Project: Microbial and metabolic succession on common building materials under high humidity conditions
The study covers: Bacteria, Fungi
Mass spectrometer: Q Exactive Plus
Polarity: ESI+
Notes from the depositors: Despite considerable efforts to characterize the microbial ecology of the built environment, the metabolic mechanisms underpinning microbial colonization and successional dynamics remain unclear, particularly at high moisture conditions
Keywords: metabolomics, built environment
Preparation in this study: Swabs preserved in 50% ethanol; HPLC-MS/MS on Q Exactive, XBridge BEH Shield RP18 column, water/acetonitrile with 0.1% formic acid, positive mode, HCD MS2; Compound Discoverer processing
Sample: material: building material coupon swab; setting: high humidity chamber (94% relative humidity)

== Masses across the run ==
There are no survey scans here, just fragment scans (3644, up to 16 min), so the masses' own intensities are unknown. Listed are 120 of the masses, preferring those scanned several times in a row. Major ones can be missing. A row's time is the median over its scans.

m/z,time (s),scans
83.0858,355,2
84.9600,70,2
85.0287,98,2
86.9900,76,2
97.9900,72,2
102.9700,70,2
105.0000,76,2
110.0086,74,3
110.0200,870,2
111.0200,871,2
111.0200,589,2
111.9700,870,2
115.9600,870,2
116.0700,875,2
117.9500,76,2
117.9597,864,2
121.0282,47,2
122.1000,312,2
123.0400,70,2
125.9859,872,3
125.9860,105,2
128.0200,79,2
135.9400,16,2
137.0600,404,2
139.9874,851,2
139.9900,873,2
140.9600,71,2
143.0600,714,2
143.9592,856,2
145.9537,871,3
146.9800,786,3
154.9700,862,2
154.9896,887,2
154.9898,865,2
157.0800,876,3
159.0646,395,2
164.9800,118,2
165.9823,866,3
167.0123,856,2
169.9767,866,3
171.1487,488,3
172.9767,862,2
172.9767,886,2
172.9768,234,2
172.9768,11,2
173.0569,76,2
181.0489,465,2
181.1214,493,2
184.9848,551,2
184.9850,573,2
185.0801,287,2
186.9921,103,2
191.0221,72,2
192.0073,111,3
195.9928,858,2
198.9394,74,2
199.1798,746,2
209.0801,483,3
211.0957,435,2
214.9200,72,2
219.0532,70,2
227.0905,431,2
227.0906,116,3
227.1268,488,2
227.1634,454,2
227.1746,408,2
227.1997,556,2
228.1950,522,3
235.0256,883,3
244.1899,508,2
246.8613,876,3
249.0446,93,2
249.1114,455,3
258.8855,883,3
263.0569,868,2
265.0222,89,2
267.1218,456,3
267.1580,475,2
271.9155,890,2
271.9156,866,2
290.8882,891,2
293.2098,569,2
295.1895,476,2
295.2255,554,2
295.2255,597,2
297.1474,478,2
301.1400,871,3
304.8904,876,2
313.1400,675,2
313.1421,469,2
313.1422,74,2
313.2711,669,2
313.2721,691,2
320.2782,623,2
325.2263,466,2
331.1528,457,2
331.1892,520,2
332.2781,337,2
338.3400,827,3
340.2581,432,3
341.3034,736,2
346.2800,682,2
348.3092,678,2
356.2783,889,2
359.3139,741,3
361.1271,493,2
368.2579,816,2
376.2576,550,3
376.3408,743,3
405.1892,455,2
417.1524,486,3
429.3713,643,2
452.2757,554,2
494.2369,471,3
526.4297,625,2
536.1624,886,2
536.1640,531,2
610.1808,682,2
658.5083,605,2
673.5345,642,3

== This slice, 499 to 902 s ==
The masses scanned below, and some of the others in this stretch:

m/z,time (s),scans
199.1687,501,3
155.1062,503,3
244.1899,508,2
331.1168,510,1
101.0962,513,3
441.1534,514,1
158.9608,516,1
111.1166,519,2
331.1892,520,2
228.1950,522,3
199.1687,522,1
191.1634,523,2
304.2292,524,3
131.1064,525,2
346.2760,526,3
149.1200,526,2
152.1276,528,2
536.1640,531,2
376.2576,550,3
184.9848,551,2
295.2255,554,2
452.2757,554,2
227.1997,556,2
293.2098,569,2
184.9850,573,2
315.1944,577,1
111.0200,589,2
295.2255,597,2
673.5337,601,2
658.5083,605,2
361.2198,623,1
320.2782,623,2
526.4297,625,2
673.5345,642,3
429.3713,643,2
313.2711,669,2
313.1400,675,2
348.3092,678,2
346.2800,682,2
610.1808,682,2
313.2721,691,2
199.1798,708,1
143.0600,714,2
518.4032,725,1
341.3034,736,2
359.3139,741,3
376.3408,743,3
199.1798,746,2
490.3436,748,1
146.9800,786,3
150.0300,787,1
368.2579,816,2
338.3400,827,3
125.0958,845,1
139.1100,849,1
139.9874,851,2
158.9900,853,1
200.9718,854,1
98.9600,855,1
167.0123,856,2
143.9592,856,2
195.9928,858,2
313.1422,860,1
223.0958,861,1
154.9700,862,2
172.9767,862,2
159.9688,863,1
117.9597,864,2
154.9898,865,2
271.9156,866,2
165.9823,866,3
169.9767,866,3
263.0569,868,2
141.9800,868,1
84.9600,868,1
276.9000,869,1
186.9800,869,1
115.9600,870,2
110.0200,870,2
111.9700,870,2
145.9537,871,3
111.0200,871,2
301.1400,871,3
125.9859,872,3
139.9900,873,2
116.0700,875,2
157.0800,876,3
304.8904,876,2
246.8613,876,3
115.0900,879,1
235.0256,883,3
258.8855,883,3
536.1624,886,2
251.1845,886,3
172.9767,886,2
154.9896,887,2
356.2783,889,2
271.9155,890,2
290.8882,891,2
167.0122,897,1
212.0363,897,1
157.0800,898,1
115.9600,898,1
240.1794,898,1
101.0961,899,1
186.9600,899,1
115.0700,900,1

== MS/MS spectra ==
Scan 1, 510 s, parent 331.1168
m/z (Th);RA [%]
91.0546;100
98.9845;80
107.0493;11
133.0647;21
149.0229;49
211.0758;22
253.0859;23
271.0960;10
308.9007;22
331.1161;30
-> Tentative composition C18H19O6+. Estimated probability 0.76.
Peak formulas, by exact mass: 91.0546 = C7H7+ | 107.0493 = C7H7O+ | 133.0647 = C9H9O+ | 149.0229 = C8H5O3+ | 211.0758 = C14H11O2+ | 253.0859 = C16H13O3+ | 271.0960 = C16H15O4+ | 331.1161 = C18H19O6+ (precursor)
Ranked candidates for C18H18O6 [M+H]+: methyl 4-[2-(4-methoxycarbonylphenoxy)ethoxy]benzoate, COC(=O)c1ccc(OCCOc2ccc(C(=O)OC)cc2)cc1, p=0.14 | 2,3-bis(phenylmethoxy)butanedioic acid, O=C(O)C(OCc1ccccc1)C(OCc1ccccc1)C(=O)O, p=0.05 | not listed, p=0.81

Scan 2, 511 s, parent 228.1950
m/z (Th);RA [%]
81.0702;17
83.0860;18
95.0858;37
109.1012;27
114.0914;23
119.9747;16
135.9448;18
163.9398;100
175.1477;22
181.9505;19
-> The ion is C13H26NO2+. Some main peaks are unassigned, so the spectrum may be mixed.

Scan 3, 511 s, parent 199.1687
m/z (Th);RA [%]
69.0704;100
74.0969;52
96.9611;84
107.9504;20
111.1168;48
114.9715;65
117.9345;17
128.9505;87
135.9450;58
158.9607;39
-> Likely formula C12H22O2 ([M+H]+, ion C12H23O2+). Some main peaks are unassigned, so the spectrum may be mixed.

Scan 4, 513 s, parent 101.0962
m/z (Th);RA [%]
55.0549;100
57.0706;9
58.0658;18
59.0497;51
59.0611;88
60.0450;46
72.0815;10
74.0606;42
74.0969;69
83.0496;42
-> Likely formula C6H12O ([M+H]+, ion C6H13O+).

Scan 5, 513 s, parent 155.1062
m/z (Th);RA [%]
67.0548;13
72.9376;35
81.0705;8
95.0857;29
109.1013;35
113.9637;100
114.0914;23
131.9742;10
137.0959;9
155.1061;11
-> Likely formula C9H14O2 ([M+H]+, ion C9H15O2+). Some main peaks are unassigned, so the spectrum may be mixed.

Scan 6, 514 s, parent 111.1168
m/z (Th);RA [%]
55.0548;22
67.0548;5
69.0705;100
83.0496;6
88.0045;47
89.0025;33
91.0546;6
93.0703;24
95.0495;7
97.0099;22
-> The ion is C8H15+.

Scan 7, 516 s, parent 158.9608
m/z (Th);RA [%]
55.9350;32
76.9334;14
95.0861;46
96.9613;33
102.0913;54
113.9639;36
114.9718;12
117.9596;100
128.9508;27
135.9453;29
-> Reads as inorganic or metal-containing ion. Estimated probability 0.80.

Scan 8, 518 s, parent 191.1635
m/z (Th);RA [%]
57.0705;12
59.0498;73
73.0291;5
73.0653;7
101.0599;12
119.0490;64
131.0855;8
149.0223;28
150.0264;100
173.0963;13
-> Tentative composition C10H23O3+. Some main peaks are unassigned, so the spectrum may be mixed.

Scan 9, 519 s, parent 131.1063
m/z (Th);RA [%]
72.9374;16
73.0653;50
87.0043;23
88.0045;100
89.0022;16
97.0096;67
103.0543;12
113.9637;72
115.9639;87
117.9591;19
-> Likely formula C7H14O2 ([M+H]+, ion C7H15O2+). Some main peaks are unassigned, so the spectrum may be mixed.

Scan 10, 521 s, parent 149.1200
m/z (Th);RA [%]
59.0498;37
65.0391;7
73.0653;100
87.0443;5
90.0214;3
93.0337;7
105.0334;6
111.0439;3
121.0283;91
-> Not annotated.

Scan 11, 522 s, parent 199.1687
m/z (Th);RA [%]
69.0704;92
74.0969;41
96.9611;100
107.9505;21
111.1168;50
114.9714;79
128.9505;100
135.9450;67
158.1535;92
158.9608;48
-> Likely formula C12H22O2 ([M+H]+, ion C12H23O2+). Some main peaks are unassigned, so the spectrum may be mixed.

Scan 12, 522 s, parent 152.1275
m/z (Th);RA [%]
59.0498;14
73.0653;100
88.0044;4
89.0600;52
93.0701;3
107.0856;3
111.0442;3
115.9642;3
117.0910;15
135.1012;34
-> Likely 2-(2-Ethoxyethoxy)ethanol, CCOCCOCCO (C6H14O3, [M+NH4]+). Estimated probability 0.80. Class: Organooxygen compounds.
Peak formulas, by exact mass: 59.0498 = C3H7O+ | 73.0653 = C4H9O+ | 89.0600 = C4H9O2+ | 117.0910 = C6H13O2+ | 135.1012 = C6H15O3+
Ranked candidates for C6H14O3 [M+NH4]+: 2-(2-Ethoxyethoxy)ethanol, CCOCCOCCO, p=0.80 | not listed, p=0.20

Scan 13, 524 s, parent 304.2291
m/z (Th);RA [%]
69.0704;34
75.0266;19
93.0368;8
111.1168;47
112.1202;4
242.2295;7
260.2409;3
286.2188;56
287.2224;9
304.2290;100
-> Neutral losses: H2O to 286.2188. Ranked ion formulas (unconfirmed): C16H34NO2S+ 0.61. Top candidate: [M+H]+ of C16H33NO2S. Assuming C16H34NO2S+: fragments: 286.2188 C16H32NOS+, 260.2409 C15H34NS+, 111.1168 C8H15+, 93.0368 C3H9OS+, 75.0266 C3H7S+, 69.0704 C5H9+.

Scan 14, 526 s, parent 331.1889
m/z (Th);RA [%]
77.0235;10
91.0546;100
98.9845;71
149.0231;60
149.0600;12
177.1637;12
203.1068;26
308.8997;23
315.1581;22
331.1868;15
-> Tentative composition C20H27O4+. Estimated probability 0.53.
Peak formulas, by exact mass: 77.0235 = C2H5O3+ | 91.0546 = C7H7+ | 149.0231 = C8H5O3+ | 149.0600 = C9H9O2+ | 177.1637 = C13H21+ | 203.1068 = C13H15O2+ | 315.1581 = C19H23O4+ | 331.1868 = C20H27O4+ (precursor)
Ranked candidates for C20H26O4 [M+H]+: Carnosol, CC(C)c1cc2c(c(O)c1O)C13CCCC(C)(C)C1CC2OC3=O, p=0.36 | 15-Hydroxy-7-oxodehydroabietic acid, CC(C)(O)c1ccc2c(c1)C(=O)CC1C(C)(C(=O)O)CCCC21C, p=0.04 | not listed, p=0.60

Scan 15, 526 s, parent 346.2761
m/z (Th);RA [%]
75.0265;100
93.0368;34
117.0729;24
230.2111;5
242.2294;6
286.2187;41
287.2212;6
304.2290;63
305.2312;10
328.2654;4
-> Neutral losses: C3H6 to 304.2290. Ranked ion formulas (unconfirmed): C19H40NO2S+ 0.29.

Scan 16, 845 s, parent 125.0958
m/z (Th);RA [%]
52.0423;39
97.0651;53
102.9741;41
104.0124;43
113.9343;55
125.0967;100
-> Likely formula C8H12O ([M+H]+, ion C8H13O+).

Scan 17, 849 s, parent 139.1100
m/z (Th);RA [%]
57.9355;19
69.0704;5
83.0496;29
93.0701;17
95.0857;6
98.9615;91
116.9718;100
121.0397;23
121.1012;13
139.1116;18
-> Low-mass fragments fit 121.1012 C9H13+, 95.0857 C7H11+, 93.0701 C7H9+, 69.0704 C5H9+.

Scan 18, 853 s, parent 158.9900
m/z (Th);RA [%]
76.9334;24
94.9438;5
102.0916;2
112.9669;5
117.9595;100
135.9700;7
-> Reads as inorganic or metal-containing ion. Estimated probability 0.80.

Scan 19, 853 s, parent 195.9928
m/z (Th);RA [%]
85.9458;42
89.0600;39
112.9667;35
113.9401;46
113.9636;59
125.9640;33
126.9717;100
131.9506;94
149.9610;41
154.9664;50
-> Reads as inorganic or metal-containing ion. Estimated probability 0.80.

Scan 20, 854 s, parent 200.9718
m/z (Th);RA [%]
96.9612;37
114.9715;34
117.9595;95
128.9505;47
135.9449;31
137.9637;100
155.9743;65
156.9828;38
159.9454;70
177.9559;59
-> Reads as inorganic or metal-containing ion. Estimated probability 0.80.

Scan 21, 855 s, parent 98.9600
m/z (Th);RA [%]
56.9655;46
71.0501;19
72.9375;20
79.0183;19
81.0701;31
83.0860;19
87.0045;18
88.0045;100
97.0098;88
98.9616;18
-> Unassigned.

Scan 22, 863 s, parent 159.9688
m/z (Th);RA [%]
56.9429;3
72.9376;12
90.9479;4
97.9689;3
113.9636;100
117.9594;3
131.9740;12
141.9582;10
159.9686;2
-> Reads as inorganic or metal-containing ion. Estimated probability 0.80.

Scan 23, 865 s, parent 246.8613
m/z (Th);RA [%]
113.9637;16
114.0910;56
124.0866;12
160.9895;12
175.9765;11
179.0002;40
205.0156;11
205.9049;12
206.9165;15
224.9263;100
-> Reads as inorganic or metal-containing ion. Estimated probability 0.80.

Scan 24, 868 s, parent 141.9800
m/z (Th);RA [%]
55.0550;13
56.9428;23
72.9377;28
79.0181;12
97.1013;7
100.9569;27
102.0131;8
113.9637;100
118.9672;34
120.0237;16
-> Reads as inorganic or metal-containing ion. This scan alone may not settle the call. Estimated probability 0.78.

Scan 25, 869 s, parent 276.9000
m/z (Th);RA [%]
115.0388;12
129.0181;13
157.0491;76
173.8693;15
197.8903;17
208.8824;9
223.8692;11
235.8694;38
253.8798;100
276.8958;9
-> Reads as inorganic or metal-containing ion. Estimated probability 0.80.

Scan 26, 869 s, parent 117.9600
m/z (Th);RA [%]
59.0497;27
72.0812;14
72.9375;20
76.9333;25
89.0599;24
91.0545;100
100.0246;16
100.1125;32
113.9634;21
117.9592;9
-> No confident match or formula.

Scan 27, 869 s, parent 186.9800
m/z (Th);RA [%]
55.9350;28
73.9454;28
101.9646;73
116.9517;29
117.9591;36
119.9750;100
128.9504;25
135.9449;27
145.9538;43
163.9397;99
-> Reads as inorganic or metal-containing ion. Estimated probability 0.80.

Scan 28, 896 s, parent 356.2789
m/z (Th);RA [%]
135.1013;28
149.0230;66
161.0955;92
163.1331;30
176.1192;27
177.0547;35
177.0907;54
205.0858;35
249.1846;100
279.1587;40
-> Tentative composition C20H38NO4+.

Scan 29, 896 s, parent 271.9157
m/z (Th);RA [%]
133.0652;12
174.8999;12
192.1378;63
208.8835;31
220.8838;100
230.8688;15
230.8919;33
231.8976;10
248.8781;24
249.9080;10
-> Reads as inorganic or metal-containing ion. Estimated probability 0.80.

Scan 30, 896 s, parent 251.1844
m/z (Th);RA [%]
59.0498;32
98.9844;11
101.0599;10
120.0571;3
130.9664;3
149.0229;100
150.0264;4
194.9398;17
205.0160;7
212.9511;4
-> Tentative composition C12H27O5+. The call may need more than this one scan. Some main peaks are unassigned, so the spectrum may be mixed.

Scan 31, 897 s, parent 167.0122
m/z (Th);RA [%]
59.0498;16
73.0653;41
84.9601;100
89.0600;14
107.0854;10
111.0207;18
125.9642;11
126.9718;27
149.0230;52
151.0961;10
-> Reads as inorganic or metal-containing ion. This scan alone may not settle the call. Estimated probability 0.78.

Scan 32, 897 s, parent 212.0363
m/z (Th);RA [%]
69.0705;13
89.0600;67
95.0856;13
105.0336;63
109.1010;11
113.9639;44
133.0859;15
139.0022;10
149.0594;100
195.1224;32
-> Ranked ion formulas (unconfirmed): C9H10NO3S+ 0.69. Top candidate: [M+H]+ of C9H9NO3S. Assuming C9H10NO3S+: assigned product ions: 149.0594 C9H9O2+, 113.9639 C3NO2S+, 105.0336 C7H5O+.

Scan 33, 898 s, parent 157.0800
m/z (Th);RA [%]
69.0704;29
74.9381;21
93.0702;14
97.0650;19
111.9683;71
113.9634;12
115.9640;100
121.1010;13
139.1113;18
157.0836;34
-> Low-mass fragments fit 93.0702 C7H9+, 69.0704 C5H9+.

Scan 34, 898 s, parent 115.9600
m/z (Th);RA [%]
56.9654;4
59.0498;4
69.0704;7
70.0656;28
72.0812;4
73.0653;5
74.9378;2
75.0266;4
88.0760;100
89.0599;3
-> No confident match or formula.

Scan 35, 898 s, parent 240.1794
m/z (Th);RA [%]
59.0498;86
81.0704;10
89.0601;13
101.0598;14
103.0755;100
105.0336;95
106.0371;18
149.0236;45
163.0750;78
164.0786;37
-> Tetraglyme, COCCOCCOCCOCCOC or a close isomer (C10H22O5, [M+NH4]+).

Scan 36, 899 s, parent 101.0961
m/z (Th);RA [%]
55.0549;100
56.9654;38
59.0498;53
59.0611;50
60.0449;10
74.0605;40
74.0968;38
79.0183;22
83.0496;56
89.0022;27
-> Likely formula C6H12O ([M+H]+, ion C6H13O+).

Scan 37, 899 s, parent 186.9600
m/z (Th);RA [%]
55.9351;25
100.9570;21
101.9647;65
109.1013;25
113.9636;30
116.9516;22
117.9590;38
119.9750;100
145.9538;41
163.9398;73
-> Reads as inorganic or metal-containing ion. Estimated probability 0.80.

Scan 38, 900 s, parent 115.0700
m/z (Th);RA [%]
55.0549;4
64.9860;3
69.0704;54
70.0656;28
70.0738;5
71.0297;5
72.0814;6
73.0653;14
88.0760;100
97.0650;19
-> Unknown.

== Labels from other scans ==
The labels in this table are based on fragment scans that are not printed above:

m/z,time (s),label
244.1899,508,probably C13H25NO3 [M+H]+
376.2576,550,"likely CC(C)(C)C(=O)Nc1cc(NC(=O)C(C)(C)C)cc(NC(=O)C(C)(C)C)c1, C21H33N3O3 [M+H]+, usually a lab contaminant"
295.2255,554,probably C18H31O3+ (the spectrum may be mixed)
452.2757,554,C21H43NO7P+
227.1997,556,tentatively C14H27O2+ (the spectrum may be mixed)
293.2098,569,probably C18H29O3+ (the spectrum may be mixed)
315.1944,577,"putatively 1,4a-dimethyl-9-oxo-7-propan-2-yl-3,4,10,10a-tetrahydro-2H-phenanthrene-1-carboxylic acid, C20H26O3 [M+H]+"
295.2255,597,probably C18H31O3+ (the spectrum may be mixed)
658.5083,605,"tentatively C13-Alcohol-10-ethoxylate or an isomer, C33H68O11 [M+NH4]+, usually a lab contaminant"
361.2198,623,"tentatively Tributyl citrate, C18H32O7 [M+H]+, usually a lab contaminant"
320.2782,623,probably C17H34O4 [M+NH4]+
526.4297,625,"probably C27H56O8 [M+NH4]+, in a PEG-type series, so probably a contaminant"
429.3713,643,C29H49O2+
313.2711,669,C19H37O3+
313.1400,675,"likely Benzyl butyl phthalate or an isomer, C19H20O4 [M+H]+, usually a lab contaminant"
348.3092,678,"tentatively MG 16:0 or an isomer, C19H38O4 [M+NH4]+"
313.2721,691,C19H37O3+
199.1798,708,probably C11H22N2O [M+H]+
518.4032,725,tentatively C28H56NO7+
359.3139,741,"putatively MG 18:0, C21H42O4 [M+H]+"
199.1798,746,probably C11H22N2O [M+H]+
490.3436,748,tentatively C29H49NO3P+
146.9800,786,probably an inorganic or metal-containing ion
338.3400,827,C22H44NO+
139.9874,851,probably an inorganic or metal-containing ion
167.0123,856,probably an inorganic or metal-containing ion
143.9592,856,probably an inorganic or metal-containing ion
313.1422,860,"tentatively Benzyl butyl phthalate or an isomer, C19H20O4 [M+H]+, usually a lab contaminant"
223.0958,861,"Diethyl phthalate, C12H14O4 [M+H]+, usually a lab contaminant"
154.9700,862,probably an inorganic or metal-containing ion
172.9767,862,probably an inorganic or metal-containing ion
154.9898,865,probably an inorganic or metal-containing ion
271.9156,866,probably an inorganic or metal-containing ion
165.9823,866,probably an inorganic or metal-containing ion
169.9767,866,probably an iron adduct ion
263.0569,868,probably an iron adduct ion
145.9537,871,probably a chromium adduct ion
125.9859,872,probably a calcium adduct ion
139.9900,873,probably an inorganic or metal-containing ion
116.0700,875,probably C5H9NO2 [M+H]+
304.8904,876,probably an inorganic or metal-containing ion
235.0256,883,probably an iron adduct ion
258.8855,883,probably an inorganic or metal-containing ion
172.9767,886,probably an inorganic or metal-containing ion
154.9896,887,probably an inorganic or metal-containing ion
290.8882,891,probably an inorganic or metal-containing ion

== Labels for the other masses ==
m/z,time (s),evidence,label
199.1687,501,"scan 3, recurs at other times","probably C12H22O2 [M+H]+ (the spectrum may be mixed) (perhaps background, or a peak's tail)"
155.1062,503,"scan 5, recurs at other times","probably C9H14O2 [M+H]+ (the spectrum may be mixed) (perhaps background, or a peak's tail)"
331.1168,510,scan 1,tentatively C18H19O6+
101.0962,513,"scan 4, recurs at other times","probably C6H12O [M+H]+ (perhaps background, or a peak's tail)"
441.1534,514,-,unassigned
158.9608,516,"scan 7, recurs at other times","probably an inorganic or metal-containing ion (perhaps background, or a peak's tail)"
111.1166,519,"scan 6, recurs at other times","probably C8H15+ (perhaps background, or a peak's tail)"
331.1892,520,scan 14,tentatively C20H27O4+
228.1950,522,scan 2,probably C13H26NO2+ (the spectrum may be mixed)
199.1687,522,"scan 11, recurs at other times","probably C12H22O2 [M+H]+ (the spectrum may be mixed) (perhaps background, or a peak's tail)"
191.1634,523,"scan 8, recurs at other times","tentatively C10H23O3+ (the spectrum may be mixed) (perhaps background, or a peak's tail)"
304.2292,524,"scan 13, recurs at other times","unassigned (perhaps background, or a peak's tail)"
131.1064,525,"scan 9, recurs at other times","probably C7H14O2 [M+H]+ (the spectrum may be mixed) (perhaps background, or a peak's tail)"
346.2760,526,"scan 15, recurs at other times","unassigned (perhaps background, or a peak's tail)"
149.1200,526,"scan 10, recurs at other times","unassigned (perhaps background, or a peak's tail)"
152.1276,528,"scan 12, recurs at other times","likely 2-(2-Ethoxyethoxy)ethanol, C6H14O3 [M+NH4]+, usually a lab contaminant (perhaps background, or a peak's tail)"
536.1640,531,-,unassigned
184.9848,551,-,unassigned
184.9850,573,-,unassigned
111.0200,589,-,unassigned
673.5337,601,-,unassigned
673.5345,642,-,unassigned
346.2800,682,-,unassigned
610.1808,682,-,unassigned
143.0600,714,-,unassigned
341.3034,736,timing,probably [M+H-H2O]+ of the molecule that gives 359.3139 (putatively MG 18:0)
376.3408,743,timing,probably [M+NH4]+ of the molecule that gives 359.3139 (putatively MG 18:0)
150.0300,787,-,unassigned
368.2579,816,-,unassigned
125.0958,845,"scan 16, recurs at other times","probably C8H12O [M+H]+ (perhaps background, or a peak's tail)"
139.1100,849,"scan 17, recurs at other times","unassigned (perhaps background, or a peak's tail)"
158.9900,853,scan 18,probably an inorganic or metal-containing ion
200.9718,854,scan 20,probably an inorganic or metal-containing ion
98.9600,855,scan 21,unassigned
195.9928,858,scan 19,probably an inorganic or metal-containing ion
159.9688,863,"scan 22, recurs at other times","probably an inorganic or metal-containing ion (perhaps background, or a peak's tail)"
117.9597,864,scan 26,unassigned
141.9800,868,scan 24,probably an inorganic or metal-containing ion
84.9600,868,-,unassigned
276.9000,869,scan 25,probably an inorganic or metal-containing ion
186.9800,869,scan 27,probably an inorganic or metal-containing ion
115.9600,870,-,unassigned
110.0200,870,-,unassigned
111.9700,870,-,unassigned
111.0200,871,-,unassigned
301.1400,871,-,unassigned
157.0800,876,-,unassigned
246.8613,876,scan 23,probably an inorganic or metal-containing ion
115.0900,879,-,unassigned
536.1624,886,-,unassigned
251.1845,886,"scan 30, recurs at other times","tentatively C12H27O5+ (the spectrum may be mixed) (perhaps background, or a peak's tail)"
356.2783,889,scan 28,tentatively C20H38NO4+
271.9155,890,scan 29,probably an inorganic or metal-containing ion
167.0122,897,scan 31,probably an inorganic or metal-containing ion
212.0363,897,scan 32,unassigned
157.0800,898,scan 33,unassigned
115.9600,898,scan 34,unassigned
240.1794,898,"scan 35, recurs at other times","likely Tetraglyme or an isomer, C10H22O5 [M+NH4]+, usually a lab contaminant (perhaps background, or a peak's tail)"
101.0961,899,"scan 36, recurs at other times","probably C6H12O [M+H]+ (perhaps background, or a peak's tail)"
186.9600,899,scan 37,probably an inorganic or metal-containing ion
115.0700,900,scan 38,unassigned

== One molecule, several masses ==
- At 741 s, 3 masses probably come from one molecule, putatively MG 18:0 (C21H42O4): 359.3139 [M+H]+, 376.3408 [M+NH4]+ and 341.3034 [M+H-H2O]+.